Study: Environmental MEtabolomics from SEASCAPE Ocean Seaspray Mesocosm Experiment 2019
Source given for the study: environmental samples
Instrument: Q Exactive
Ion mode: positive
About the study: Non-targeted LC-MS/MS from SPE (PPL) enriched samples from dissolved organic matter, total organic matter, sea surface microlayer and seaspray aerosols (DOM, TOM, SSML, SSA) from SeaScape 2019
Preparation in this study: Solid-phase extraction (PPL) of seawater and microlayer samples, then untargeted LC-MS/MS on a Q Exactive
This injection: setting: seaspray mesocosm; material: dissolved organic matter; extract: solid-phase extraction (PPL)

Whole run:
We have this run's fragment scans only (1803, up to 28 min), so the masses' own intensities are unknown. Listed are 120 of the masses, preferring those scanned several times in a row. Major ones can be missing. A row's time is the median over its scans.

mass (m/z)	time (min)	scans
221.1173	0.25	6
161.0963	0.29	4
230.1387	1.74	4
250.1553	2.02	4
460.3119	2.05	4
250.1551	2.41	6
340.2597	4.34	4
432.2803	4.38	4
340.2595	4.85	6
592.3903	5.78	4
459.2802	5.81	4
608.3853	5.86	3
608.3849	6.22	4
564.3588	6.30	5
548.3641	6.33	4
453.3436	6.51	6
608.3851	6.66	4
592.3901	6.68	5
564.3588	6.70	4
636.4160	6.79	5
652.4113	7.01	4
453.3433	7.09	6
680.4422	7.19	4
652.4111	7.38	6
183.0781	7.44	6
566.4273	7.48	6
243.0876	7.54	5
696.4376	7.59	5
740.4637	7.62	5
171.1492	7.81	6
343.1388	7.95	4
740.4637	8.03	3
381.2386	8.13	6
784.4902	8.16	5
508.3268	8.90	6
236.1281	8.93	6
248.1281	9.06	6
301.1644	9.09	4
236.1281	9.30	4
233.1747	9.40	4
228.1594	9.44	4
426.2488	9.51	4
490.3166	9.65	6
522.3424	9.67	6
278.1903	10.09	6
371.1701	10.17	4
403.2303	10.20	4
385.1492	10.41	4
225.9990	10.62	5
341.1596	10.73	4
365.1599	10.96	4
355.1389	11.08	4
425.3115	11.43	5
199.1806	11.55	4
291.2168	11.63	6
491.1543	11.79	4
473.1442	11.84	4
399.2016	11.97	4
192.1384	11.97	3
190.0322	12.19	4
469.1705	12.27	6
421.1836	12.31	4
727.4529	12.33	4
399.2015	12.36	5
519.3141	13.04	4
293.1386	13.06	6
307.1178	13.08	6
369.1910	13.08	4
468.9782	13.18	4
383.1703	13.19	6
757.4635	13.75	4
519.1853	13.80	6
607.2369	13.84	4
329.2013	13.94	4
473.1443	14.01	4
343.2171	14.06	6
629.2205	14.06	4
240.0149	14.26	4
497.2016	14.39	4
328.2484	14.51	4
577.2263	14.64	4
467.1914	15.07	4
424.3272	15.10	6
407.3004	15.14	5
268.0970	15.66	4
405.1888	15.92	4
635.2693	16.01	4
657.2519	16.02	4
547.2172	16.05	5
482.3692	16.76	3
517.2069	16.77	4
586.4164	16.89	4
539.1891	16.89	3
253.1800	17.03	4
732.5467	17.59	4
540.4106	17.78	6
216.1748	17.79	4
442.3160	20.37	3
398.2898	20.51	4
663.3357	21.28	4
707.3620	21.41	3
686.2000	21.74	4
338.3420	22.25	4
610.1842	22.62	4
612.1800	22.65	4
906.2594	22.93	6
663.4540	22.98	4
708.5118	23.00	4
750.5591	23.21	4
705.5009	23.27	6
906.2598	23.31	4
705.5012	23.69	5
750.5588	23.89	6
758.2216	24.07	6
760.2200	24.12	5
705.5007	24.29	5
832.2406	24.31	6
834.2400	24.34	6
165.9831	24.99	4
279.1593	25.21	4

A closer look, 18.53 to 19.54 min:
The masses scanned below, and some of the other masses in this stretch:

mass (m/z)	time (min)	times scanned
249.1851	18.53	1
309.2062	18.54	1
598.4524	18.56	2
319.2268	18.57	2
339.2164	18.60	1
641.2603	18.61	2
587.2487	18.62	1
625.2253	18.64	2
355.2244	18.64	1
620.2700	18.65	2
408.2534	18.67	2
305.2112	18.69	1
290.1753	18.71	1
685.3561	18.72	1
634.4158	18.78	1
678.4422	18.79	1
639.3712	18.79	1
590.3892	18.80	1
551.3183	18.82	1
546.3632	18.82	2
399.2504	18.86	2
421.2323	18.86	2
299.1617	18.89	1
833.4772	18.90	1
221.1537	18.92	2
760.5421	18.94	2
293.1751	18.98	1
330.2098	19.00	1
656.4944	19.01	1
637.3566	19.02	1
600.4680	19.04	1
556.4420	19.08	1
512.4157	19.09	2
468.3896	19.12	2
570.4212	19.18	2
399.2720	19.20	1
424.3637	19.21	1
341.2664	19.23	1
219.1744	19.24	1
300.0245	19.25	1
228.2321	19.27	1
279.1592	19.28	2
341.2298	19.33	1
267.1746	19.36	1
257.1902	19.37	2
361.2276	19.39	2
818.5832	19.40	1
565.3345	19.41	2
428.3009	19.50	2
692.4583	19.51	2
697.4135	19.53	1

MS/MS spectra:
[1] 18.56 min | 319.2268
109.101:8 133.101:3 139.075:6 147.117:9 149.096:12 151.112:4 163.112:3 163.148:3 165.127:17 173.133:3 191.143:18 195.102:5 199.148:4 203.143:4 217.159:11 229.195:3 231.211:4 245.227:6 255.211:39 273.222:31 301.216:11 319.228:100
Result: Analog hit: 7-hydroxy-1,4a-dimethyl-9-oxo-7-propan-2-yl-2,3,4,4b,5,6,10,10a-octahydrophenanthrene-1-carboxylic acid | CC(C)C1(O)C=C2C(=O)CC3C(C)(C(=O)O)CCCC3(C)C2CC1 | [M+H-H2O]+ | delta +2.0157 | +H2. (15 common, 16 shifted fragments) That gives C20H31O3+. Most simply two more hydrogens (a reduced form), position undetermined. The formula is firmer than the structure.
Assigned peaks:
- 109.101 C8H13+
- 133.101 C10H13+
- 139.075 C8H11O2+
- 147.117 C11H15+
- 149.096 C10H13O+
- 151.112 C10H15O+
- 163.112 C11H15O+
- 163.148 C12H19+
- 165.127 C11H17O+
- 173.133 C13H17+
- 191.143 C13H19O+
- 199.148 C15H19+
- 203.143 C14H19O+
- 217.159 C15H21O+
- 229.195 C17H25+ (C3H6O3 lost)
- 231.211 C17H27+ (C3H4O3 lost)
- 245.227 C18H29+ (C2H2O3 lost)
- 255.211 C19H27+ (CH2O2 + H2O lost)
- 273.222 C19H29O+ (CH2O2 lost)
- 301.216 C20H29O2+ (H2O lost)
- 319.228 C20H31O3+ precursor

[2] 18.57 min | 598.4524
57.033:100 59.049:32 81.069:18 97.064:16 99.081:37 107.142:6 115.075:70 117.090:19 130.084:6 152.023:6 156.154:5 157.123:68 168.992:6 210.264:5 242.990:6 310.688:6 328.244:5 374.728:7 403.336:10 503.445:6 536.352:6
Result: Ion C30H64NO10+, likely [M+NH4]+ of C30H60O10; structure open. Estimated probability 0.93. Likely class: Organooxygen compounds.
Possible structures for C30H60O10 [M+NH4]+ (probability):
- C=CCOCC(C)OCC(C)OCC(C)OCC(C)OCC(C)OCC(C)OCC(C)OCC(C)OCC(C)O (in silico): 18%
- C=CCOC(C)COC(C)COC(C)COC(C)COC(C)COC(C)COC(C)COC(C)COC(C)CO (in silico): 5%
- not listed: 77%
Assigned peaks:
- 57.033 C3H5O+
- 59.049 C3H7O+
- 81.069 C6H9+
- 97.064 C6H9O+
- 99.081 C6H11O+
- 115.075 C6H11O2+
- 117.090 C6H13O2+
- 157.123 C9H17O2+

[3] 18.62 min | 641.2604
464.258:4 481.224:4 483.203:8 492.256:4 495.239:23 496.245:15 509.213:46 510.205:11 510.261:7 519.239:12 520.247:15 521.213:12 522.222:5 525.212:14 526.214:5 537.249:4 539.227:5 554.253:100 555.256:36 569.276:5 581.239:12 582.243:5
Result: Ion C35H37N4O8+, likely [M+H]+ of C35H36N4O8; structure open. A better scan would help confirm this. Estimated probability 0.71.
Assigned peaks:
- 483.203 C28H27N4O4+
- 495.239 C30H31N4O3+
- 510.205 C33H26N4O2+•
- 519.239 C32H31N4O3+
- 522.222 C28H32N3O7+
- 525.212 C30H29N4O5+
- 539.227 C31H31N4O5+
- 554.253 C34H36NO6+ (CHN3O2 lost)
- 569.276 C33H37N4O5+ (C2O3 lost)
- 581.239 C33H33N4O6+ (C2H4O2 lost)

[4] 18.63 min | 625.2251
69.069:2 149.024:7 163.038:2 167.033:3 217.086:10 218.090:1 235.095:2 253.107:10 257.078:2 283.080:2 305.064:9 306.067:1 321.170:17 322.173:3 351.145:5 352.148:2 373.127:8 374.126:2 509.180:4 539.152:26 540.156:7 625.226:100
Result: Best ion formula, uncertain: C31H38NaO12+. Estimated probability 0.53.
Assigned peaks:
- 69.069 C5H9+
- 149.024 C8H5O3+
- 163.038 C9H7O3+
- 167.033 C8H7O4+
- 217.086 C13H13O3+
- 235.095 C11H16NaO4+
- 253.107 C13H17O5+
- 257.078 C13H14NaO4+
- 283.080 C13H15O7+
- 321.170 C18H25O5+
- 373.127 C18H22NaO7+
- 509.180 C28H29O9+
- 539.152 C26H28NaO11+ (C5H10O lost)
- 625.226 C31H38NaO12+ precursor

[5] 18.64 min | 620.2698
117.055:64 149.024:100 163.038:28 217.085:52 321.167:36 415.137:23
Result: Ion C31H42NO12+, likely [M+NH4]+ of C31H38O12; structure open. A better scan would help confirm this. Estimated probability 0.90.
Assigned peaks:
- 117.055 C5H9O3+
- 149.024 C8H5O3+
- 163.038 C9H7O3+

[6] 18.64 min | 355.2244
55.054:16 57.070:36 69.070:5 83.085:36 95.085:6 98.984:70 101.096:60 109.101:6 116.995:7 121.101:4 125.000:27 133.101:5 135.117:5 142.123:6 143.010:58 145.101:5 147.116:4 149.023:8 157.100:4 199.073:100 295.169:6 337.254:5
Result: Ion C16H36O6P+, likely [M+H]+ of C16H35O6P; structure open. Estimated probability 0.95. Likely class: Organic phosphoric acids and derivatives.
Possible structures for C16H35O6P [M+H]+ (probability):
- CCCCOCCOP(=O)(OCCCC)OCCOCCCC (in silico): 18%
- not listed: 82%
Assigned peaks:
- 55.054 C4H7+
- 57.070 C4H9+
- 69.070 C5H9+
- 83.085 C6H11+
- 95.085 C7H11+
- 98.984 H4O4P+
- 101.096 C6H13O+
- 109.101 C8H13+
- 121.101 C9H13+
- 125.000 C2H6O4P+
- 133.101 C10H13+
- 135.117 C10H15+
- 143.010 C2H8O5P+
- 145.101 C11H13+
- 147.116 C11H15+
- 157.100 C12H13+
- 199.073 C6H16O5P+

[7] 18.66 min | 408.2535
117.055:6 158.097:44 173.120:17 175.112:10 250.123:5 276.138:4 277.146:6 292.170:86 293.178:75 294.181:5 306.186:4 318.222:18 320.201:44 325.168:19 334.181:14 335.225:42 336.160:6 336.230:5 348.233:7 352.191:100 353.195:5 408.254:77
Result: Ion C26H34NO3+, likely [M+H]+ of C26H33NO3; structure open. Estimated probability 0.88.
Assigned peaks:
- 117.055 C5H9O3+
- 158.097 C11H12N+
- 173.120 C12H15N+•
- 175.112 C12H15O+
- 250.123 C17H16NO+
- 276.138 C19H18NO+
- 292.170 C20H22NO+
- 293.178 C20H23NO+•
- 306.186 C21H24NO+
- 318.222 C23H28N+ (C3H6O3 lost)
- 320.201 C22H26NO+ (C4H8O2 lost)
- 335.225 C23H29NO+•
- 348.233 C24H30NO+ (C2H4O2 lost)
- 352.191 C22H26NO3+ (C4H8 lost)
- 408.254 C26H34NO3+ precursor

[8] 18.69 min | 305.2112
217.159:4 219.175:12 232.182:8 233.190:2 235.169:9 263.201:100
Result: The ion is C19H29O3+. Estimated probability 1.00.
Assigned peaks:
- 219.175 C15H23O+ (C4H6O2 lost)
- 235.169 C15H23O2+ (C4H6O lost)
- 263.201 C17H27O2+ (C2H2O lost)

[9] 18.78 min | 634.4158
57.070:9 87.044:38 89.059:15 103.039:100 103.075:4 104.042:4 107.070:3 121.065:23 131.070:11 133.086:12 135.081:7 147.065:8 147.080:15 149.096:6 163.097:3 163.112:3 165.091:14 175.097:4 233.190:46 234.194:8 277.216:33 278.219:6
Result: Ion C32H60NO11+, likely [M+NH4]+ of C32H56O11; structure open. Estimated probability 0.98. Likely class: Benzene and substituted derivatives.
Possible structures for C32H56O11 [M+NH4]+ (probability):
- CC(C)(C)CC(C)(C)c1ccc(OCCOCCOCCOCCOCCOCCOCCOCCOCC(=O)O)cc1 (in silico): 9%
- CCCCCCCCc1ccccc1OCCOCCOCCOCCOCCOCCOCCOCCOCC(=O)O: 6%
- CCCCCCCCc1ccc(OCCOCCOCCOCCOCCOCCOCCOCCOCC(=O)O)cc1: 3%
- not listed: 82%
Assigned peaks:
- 57.070 C4H9+
- 87.044 C4H7O2+
- 89.059 C4H9O2+
- 103.039 C4H7O3+
- 121.065 C8H9O+
- 131.070 C6H11O3+
- 133.086 C6H13O3+
- 135.081 C9H11O+
- 147.065 C6H11O4+
- 147.080 C10H11O+
- 149.096 C10H13O+
- 165.091 C10H13O2+
- 233.190 C16H25O+
- 277.216 C18H29O2+

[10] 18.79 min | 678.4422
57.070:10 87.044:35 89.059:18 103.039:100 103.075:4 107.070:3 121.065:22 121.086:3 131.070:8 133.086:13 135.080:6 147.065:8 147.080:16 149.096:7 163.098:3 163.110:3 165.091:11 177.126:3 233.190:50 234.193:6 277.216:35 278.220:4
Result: Ion C34H64NO12+, likely [M+NH4]+ of C34H60O12; structure open. Estimated probability 0.98.
Possible structures for C34H60O12 [M+NH4]+ (probability):
- CC(C)(C)CC(C)(C)c1ccc(OCCOCCOCCOCCOCCOCCOCCOCCOCCOCC(=O)O)cc1 (in silico): 13%
- CCCCCCCCc1ccc(OCCOCCOCCOCCOCCOCCOCCOCCOCCOCC(=O)O)cc1: 9%
- not listed: 78%
Assigned peaks:
- 57.070 C4H9+
- 87.044 C4H7O2+
- 89.059 C4H9O2+
- 103.039 C4H7O3+
- 121.065 C8H9O+
- 131.070 C6H11O3+
- 133.086 C6H13O3+
- 135.080 C9H11O+
- 147.065 C6H11O4+
- 147.080 C10H11O+
- 149.096 C10H13O+
- 165.091 C10H13O2+
- 233.190 C16H25O+
- 277.216 C18H29O2+

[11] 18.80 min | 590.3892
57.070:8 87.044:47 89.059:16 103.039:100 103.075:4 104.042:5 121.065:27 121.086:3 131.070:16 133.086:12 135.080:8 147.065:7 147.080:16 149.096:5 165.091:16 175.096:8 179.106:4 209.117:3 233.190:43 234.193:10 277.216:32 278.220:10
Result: Ion C30H56NO10+, likely [M+NH4]+ of C30H52O10; structure open. Estimated probability 0.97. Likely class: Benzene and substituted derivatives.
Possible structures for C30H52O10 [M+NH4]+ (probability):
- CC(C)(C)CC(C)(C)c1ccc(OCCOCCOCCOCCOCCOCCOCCOCC(=O)O)cc1 (in silico): 18%
- CCCCCCCCc1ccc(OCCOCCOCCOCCOCCOCCOCCOCC(=O)O)cc1: 7%
- not listed: 75%
Assigned peaks:
- 57.070 C4H9+
- 87.044 C4H7O2+
- 89.059 C4H9O2+
- 103.039 C4H7O3+
- 121.065 C8H9O+
- 131.070 C6H11O3+
- 133.086 C6H13O3+
- 135.080 C9H11O+
- 147.065 C6H11O4+
- 147.080 C10H11O+
- 149.096 C10H13O+
- 165.091 C10H13O2+
- 175.096 C8H15O4+
- 179.106 C11H15O2+
- 233.190 C16H25O+
- 277.216 C18H29O2+

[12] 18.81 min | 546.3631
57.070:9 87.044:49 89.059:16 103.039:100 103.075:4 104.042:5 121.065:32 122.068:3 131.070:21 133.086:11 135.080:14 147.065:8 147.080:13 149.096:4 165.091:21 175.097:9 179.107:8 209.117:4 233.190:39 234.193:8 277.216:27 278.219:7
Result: Ion C28H52NO9+, likely [M+NH4]+ of C28H48O9; structure open. Estimated probability 0.97.
Possible structures for C28H48O9 [M+NH4]+ (probability):
- CC(C)(C)CC(C)(C)c1ccc(OCCOCCOCCOCCOCCOCCOCC(=O)O)cc1 (in silico): 22%
- CCCCCCCCc1ccc(OCCOCCOCCOCCOCCOCCOCC(=O)O)cc1: 6%
- not listed: 72%
Assigned peaks:
- 57.070 C4H9+
- 87.044 C4H7O2+
- 89.059 C4H9O2+
- 103.039 C4H7O3+
- 121.065 C8H9O+
- 131.070 C6H11O3+
- 133.086 C6H13O3+
- 135.080 C9H11O+
- 147.065 C6H11O4+
- 147.080 C10H11O+
- 149.096 C10H13O+
- 165.091 C10H13O2+
- 175.097 C8H15O4+
- 179.107 C11H15O2+
- 209.117 C12H17O3+
- 233.190 C16H25O+
- 277.216 C18H29O2+

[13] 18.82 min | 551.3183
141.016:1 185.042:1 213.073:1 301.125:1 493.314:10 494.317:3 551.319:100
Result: Appears at about the same time as scan 12, and together they fit one molecule, C28H48O9, as [M+NH4]+ there and [M+Na]+ here. That would make the ion C28H48NaO9+.
Possible structures for C28H48O9 [M+Na]+ (probability):
- CCCCCCCCc1ccc(OCCOCCOCCOCCOCCOCCOCC(=O)O)cc1: 26%
- CC(C)(C)CC(C)(C)c1ccc(OCCOCCOCCOCCOCCOCCOCC(=O)O)cc1 (in silico): 14%
- not listed: 60%
Assigned peaks:
- 141.016 C4H6NaO4+
- 185.042 C6H10NaO5+
- 213.073 C8H14NaO5+
- 301.125 C12H22NaO7+
- 493.314 C26H46NaO7+ (C2H2O2 lost)
- 551.319 C28H48NaO9+ precursor

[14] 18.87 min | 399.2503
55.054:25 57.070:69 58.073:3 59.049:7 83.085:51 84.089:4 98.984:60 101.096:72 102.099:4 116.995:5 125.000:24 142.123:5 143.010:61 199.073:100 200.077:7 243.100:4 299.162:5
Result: Tri(butoxyethyl)phosphate, C18H39O7P, [M+H]+, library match (level 2). SMILES CCCCOCCOP(=O)(OCCOCCCC)OCCOCCCC Isomers are not excluded. Belongs to Organic phosphoric acids and derivatives.
Assigned peaks:
- 55.054 C4H7+
- 57.070 C4H9+
- 59.049 C3H7O+
- 83.085 C6H11+
- 98.984 H4O4P+
- 101.096 C6H13O+
- 125.000 C2H6O4P+
- 143.010 C2H8O5P+
- 199.073 C6H16O5P+
- 243.100 C8H20O6P+
- 299.162 C12H28O6P+

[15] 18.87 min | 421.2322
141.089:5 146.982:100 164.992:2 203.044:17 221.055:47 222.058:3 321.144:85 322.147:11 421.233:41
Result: Elutes with scan 14, and together they fit one molecule, C18H39O7P, as [M+H]+ there and [M+Na]+ here. That would make the ion C18H39NaO7P+.
Possible structures for C18H39O7P [M+Na]+ (probability):
- Tri(butoxyethyl)phosphate, CCCCOCCOP(=O)(OCCOCCCC)OCCOCCCC: 17%
- not listed: 83%
Assigned peaks:
- 141.089 C6H14NaO2+
- 146.982 C2H5NaO4P+
- 203.044 C6H13NaO4P+
- 221.055 C6H15NaO5P+
- 321.144 C12H27NaO6P+
- 421.233 C18H39NaO7P+ precursor

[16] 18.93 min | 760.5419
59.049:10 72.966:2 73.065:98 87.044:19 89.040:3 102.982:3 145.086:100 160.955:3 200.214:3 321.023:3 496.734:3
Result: Small ions: 145.086 C7H13O3+, 87.044 C4H7O2+, 73.065 C4H9O+, 59.049 C3H7O+.

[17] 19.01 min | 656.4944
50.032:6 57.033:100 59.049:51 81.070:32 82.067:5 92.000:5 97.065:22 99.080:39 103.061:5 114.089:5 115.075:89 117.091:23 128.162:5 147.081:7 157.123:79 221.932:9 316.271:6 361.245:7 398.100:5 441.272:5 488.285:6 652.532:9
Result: Ion C33H70NO11+, likely [M+NH4]+ of C33H66O11; structure open. Estimated probability 0.94. Likely class: Organooxygen compounds.
Possible structures for C33H66O11 [M+NH4]+ (probability):
- C=CCOCC(C)OCC(C)OCC(C)OCC(C)OCC(C)OCC(C)OCC(C)OCC(C)OCC(C)OCC(C)O (in silico): 10%
- C=CCOC(C)COC(C)COC(C)COC(C)COC(C)COC(C)COC(C)COC(C)COC(C)COC(C)CO (in silico): 8%
- CCC(C)(C)C(=O)OCC(C)OCC(C)OCC(C)OCC(C)OCC(C)OCC(C)OCC(C)OCC(C)OCC(C)O: 3%
- C=CCOCCCOCCCOCCCOCCCOCCCOCCCOCCCOCCCOCCCOCC(C)O: 3%
- not listed: 76%
Assigned peaks:
- 57.033 C3H5O+
- 59.049 C3H7O+
- 81.070 C6H9+
- 97.065 C6H9O+
- 99.080 C6H11O+
- 115.075 C6H11O2+
- 117.091 C6H13O2+
- 147.081 C10H11O+
- 157.123 C9H17O2+

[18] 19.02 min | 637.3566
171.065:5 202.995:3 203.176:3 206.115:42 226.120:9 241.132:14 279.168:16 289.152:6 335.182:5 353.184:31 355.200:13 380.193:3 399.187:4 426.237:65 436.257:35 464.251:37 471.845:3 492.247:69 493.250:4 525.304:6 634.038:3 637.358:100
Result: Ion C33H50N4NaO7+, likely [M+Na]+ of C33H50N4O7; structure open. Estimated probability 0.92.
Assigned peaks:
- 206.115 C10H17NNaO2+
- 226.120 C13H17NNaO+
- 279.168 C13H24N2NaO3+
- 289.152 C14H22N2NaO3+
- 335.182 C17H28NaO5+
- 353.184 C19H26N2NaO3+
- 355.200 C19H28N2NaO3+
- 399.187 C17H27N4O7+
- 426.237 C22H33N3NaO4+
- 436.257 C24H35N3NaO3+
- 464.251 C25H35N3NaO4+
- 492.247 C26H35N3NaO5+
- 525.304 C27H42N4NaO5+
- 637.358 C33H50N4NaO7+ precursor

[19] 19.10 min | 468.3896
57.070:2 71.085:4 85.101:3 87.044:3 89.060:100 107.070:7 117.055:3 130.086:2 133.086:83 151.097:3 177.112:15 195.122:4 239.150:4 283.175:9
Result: Ion C24H54NO7+, likely [M+NH4]+ of C24H50O7; structure open. Estimated probability 0.83. Likely class: Organooxygen compounds.
Possible structures for C24H50O7 [M+NH4]+ (probability):
- Hexaethylene glycol monododecyl ether, CCCCCCCCCCCCOCCOCCOCCOCCOCCOCCO: 38%
- CCCCCCCCCCC(C)OCCOCCOCCOCCOCCOCCO (in silico): 5%
- not listed: 57%
Assigned peaks:
- 107.070 C4H11O3+
- 283.175 C12H27O7+

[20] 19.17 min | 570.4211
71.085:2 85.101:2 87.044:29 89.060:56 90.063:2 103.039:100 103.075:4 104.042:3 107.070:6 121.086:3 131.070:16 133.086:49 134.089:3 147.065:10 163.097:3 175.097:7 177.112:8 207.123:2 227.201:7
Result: Ion C28H60NO10+, likely [M+NH4]+ of C28H56O10; structure open. Estimated probability 0.99. Likely class: Carboxylic acids and derivatives.
Possible structures for C28H56O10 [M+NH4]+ (probability):
- CCCCCCCCCCCCOC(=O)COCCOCCOCCOCCOCCOCCOCCO (in silico): 12%
- CCCCCCCCCCCCOCCOCCOCCOCCOCCOCCOCCOCC(=O)O: 5%
- not listed: 83%
Assigned peaks:
- 87.044 C4H7O2+
- 89.060 C4H9O2+
- 103.039 C4H7O3+
- 103.075 C5H11O2+
- 107.070 C4H11O3+
- 131.070 C6H11O3+
- 133.086 C6H13O3+
- 147.065 C6H11O4+
- 175.097 C8H15O4+
- 177.112 C8H17O4+
- 227.201 C14H27O2+

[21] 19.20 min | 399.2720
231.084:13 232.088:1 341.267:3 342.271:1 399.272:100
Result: Ion C20H40NaO6+, likely [M+Na]+ of C20H40O6; structure open. Estimated probability 0.92. Likely class: Carboxylic acids and derivatives.
Possible structures for C20H40O6 [M+Na]+ (probability):
- 2-[2-[2-(2-dodecoxyethoxy)ethoxy]ethoxy]acetic acid, CCCCCCCCCCCCOCCOCCOCCOCC(=O)O: 12%
- not listed: 88%
Assigned peaks:
- 231.084 C8H16NaO6+
- 341.267 C18H38NaO4+ (C2H2O2 lost)
- 399.272 C20H40NaO6+ precursor

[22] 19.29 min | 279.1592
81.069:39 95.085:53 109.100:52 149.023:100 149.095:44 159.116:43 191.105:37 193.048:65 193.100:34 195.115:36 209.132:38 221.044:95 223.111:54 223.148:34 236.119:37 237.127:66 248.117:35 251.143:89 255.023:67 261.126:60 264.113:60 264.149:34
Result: Best ion formula, uncertain: C16H23O4+.

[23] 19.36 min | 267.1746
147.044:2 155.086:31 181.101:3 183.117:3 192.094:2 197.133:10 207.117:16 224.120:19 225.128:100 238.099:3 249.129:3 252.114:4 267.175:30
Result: The ion is C19H23O+. Estimated probability 1.00.
Assigned peaks:
- 155.086 C12H11+
- 197.133 C15H17+ (C4H6O lost)
- 207.117 C16H15+ (C3H8O lost)
- 224.120 C16H16O+•
- 225.128 C16H17O+ (C3H6 lost)
- 267.175 C19H23O+ precursor

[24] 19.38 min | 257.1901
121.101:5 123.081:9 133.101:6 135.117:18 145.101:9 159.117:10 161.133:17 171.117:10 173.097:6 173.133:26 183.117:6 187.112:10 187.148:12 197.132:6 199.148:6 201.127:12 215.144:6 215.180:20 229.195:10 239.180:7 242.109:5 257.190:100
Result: The ion is C18H25O+. Estimated probability 1.00.
Assigned peaks:
- 121.101 C9H13+
- 123.081 C8H11O+
- 133.101 C10H13+
- 135.117 C10H15+
- 145.101 C11H13+
- 159.117 C12H15+ (C6H10O lost)
- 161.133 C12H17+ (C6H8O lost)
- 171.117 C13H15+ (C5H10O lost)
- 173.097 C12H13O+ (C6H12 lost)
- 173.133 C13H17+ (C5H8O lost)
- 183.117 C14H15+ (C4H10O lost)
- 187.112 C13H15O+ (C5H10 lost)
- 187.148 C14H19+ (C4H6O lost)
- 197.132 C15H17+ (C3H8O lost)
- 199.148 C15H19+ (C3H6O lost)
- 201.127 C14H17O+ (C4H8 lost)
- 215.180 C16H23+ (C2H2O lost)
- 229.195 C17H25+ (CO lost)
- 239.180 C18H23+ (H2O lost)
- 257.190 C18H25O+ precursor

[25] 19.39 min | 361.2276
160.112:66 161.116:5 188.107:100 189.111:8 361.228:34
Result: Ion C24H29N2O+, likely [M+H]+ of C24H28N2O; structure open. Estimated probability 0.96.
Possible structures for C24H28N2O [M+H]+ (probability):
- CN1C(=CC2C(=O)C(C)(C)c3ccccc3N2C)C(C)(C)c2ccccc21: 26%
- CN1C2=CC3(OC2C(C)(C)c2ccccc21)N(C)c1ccccc1C3(C)C: 11%
- CN(C)c1ccc(C=C2CCCC(=Cc3ccc(N(C)C)cc3)C2=O)cc1: 5%
- not listed: 58%
Assigned peaks:
- 160.112 C11H14N+
- 188.107 C12H14NO+
- 361.228 C24H29N2O+ precursor

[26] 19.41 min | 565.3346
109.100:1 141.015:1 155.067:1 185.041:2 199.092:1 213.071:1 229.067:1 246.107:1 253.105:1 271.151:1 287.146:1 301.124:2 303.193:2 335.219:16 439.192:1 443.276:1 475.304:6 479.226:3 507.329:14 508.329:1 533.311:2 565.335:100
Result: Ion C29H50NaO9+, likely [M+Na]+ of C29H50O9; structure open. Estimated probability 0.93.
Assigned peaks:
- 109.100 C8H13+
- 141.015 C4H6NaO4+
- 155.067 C6H12NaO3+
- 185.041 C6H10NaO5+
- 229.067 C8H14NaO6+
- 271.151 C12H24NaO5+
- 287.146 C12H24NaO6+
- 303.193 C17H28NaO3+
- 335.219 C18H32NaO4+
- 443.276 C25H40NaO5+
- 507.329 C27H48NaO7+ (C2H2O2 lost)
- 565.335 C29H50NaO9+ precursor

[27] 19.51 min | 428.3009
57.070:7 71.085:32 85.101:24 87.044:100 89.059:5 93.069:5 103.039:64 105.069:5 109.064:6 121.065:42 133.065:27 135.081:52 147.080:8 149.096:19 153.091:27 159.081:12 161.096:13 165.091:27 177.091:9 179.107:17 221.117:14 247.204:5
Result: [M+NH4]+ of C23H38O6; a weak lead is 2-[2-[2-[2-(4-nonylphenoxy)ethoxy]ethoxy]ethoxy]acetic acid, CCCCCCCCCc1ccc(OCCOCCOCCOCC(=O)O)cc1 or something close to it. Estimated probability 0.51.
Possible structures for C23H38O6 [M+NH4]+ (probability):
- 2-[2-[2-[2-(4-nonylphenoxy)ethoxy]ethoxy]ethoxy]acetic acid, CCCCCCCCCc1ccc(OCCOCCOCCOCC(=O)O)cc1: 11%
- CCC(C)CCC(CC)c1ccc(OCCOCCOCCOCC(=O)O)cc1: 8%
- not listed: 81%
Assigned peaks:
- 57.070 C4H9+
- 71.085 C5H11+
- 85.101 C6H13+
- 87.044 C4H7O2+
- 93.069 C7H9+
- 103.039 C4H7O3+
- 105.069 C8H9+
- 109.064 C7H9O+
- 121.065 C8H9O+
- 133.065 C9H9O+
- 135.081 C9H11O+
- 147.080 C10H11O+
- 149.096 C10H13O+
- 153.091 C9H13O2+
- 159.081 C11H11O+
- 161.096 C11H13O+
- 165.091 C10H13O2+
- 177.091 C11H13O2+
- 179.107 C11H15O2+
- 221.117 C13H17O3+
- 247.204 C17H27O+

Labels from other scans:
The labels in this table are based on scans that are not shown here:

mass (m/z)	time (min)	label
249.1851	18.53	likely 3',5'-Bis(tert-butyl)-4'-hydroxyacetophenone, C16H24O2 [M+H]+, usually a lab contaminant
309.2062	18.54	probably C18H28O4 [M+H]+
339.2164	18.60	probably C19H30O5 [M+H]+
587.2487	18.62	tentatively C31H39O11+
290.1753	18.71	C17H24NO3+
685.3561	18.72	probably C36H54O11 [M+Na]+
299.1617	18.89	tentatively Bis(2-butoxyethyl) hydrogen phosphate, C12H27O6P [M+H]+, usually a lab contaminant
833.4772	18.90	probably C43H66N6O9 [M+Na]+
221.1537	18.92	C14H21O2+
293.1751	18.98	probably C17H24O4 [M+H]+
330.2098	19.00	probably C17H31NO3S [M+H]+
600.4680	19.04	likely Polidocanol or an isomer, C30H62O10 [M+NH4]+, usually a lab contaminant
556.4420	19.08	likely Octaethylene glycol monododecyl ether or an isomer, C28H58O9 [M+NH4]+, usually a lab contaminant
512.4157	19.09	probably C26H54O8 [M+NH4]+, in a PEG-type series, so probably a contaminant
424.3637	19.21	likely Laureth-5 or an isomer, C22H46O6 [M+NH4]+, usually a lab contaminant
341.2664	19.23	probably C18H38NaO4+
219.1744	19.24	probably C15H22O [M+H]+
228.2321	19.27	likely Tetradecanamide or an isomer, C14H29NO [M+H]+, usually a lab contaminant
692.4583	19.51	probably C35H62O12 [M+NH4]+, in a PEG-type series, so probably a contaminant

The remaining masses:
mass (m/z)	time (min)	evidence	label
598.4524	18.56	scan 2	probably C30H60O10 [M+NH4]+
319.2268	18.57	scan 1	C20H31O3+
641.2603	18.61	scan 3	probably C35H36N4O8 [M+H]+
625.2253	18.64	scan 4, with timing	probably [M+Na]+ of the molecule that gives 620.2700 (C31H38O12)
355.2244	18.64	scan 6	probably C16H35O6P [M+H]+
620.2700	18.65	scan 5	probably C31H38O12 [M+NH4]+
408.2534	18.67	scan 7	probably C26H33NO3 [M+H]+
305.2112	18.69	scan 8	C19H29O3+
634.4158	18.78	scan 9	probably C32H56O11 [M+NH4]+
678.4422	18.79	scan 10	probably C34H60O12 [M+NH4]+
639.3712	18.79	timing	probably [M+Na]+ of the molecule that gives 634.4158 (C32H56O11)
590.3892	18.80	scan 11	probably C30H52O10 [M+NH4]+
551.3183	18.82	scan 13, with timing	probably [M+Na]+ of the molecule that gives 546.3632 (C28H48O9)
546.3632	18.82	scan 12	probably C28H48O9 [M+NH4]+
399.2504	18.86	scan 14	putatively Tri(butoxyethyl)phosphate, C18H39O7P [M+H]+, usually a lab contaminant
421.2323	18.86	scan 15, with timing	probably [M+Na]+ of the molecule that gives 399.2504 (putatively Tri(butoxyethyl)phosphate), usually a lab contaminant
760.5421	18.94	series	likely a PEG-type polymer or detergent, in a series 44.026 Da apart in neutral mass
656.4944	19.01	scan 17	probably C33H66O11 [M+NH4]+
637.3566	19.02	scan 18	probably C33H50N4O7 [M+Na]+
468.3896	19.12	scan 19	probably C24H50O7 [M+NH4]+, in a PEG-type series, so probably a contaminant
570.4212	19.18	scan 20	probably C28H56O10 [M+NH4]+
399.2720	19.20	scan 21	probably C20H40O6 [M+Na]+
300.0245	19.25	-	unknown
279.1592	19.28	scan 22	tentatively C16H23O4+
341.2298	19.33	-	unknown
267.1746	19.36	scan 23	C19H23O+
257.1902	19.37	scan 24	C18H25O+
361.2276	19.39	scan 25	probably C24H28N2O [M+H]+
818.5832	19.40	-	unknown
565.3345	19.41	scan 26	probably C29H50O9 [M+Na]+
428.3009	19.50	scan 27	tentatively 2-[2-[2-[2-(4-nonylphenoxy)ethoxy]ethoxy]ethoxy]acetic acid or an isomer, C23H38O6 [M+NH4]+, usually a lab contaminant
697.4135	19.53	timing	probably [M+Na]+ of the molecule that gives 692.4583 (C35H62O12), in a PEG-type series, so probably a contaminant

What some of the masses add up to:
- At 18.65 min, 2 masses probably come from one molecule, C31H38O12: 620.2700 [M+NH4]+ and 625.2253 [M+Na]+.
- At 18.78 min, 2 masses probably come from one molecule, C32H56O11: 634.4158 [M+NH4]+ and 639.3712 [M+Na]+.
- At 18.82 min, 2 masses probably come from one molecule, C28H48O9: 546.3632 [M+NH4]+ and 551.3183 [M+Na]+.
- At 18.86 min, 2 masses probably come from one molecule, putatively Tri(butoxyethyl)phosphate (C18H39O7P), usually a lab contaminant: 399.2504 [M+H]+ and 421.2323 [M+Na]+.
- At 19.51 min, 2 masses probably come from one molecule, C35H62O12, in a PEG-type series, so probably a contaminant: 692.4583 [M+NH4]+ and 697.4135 [M+Na]+.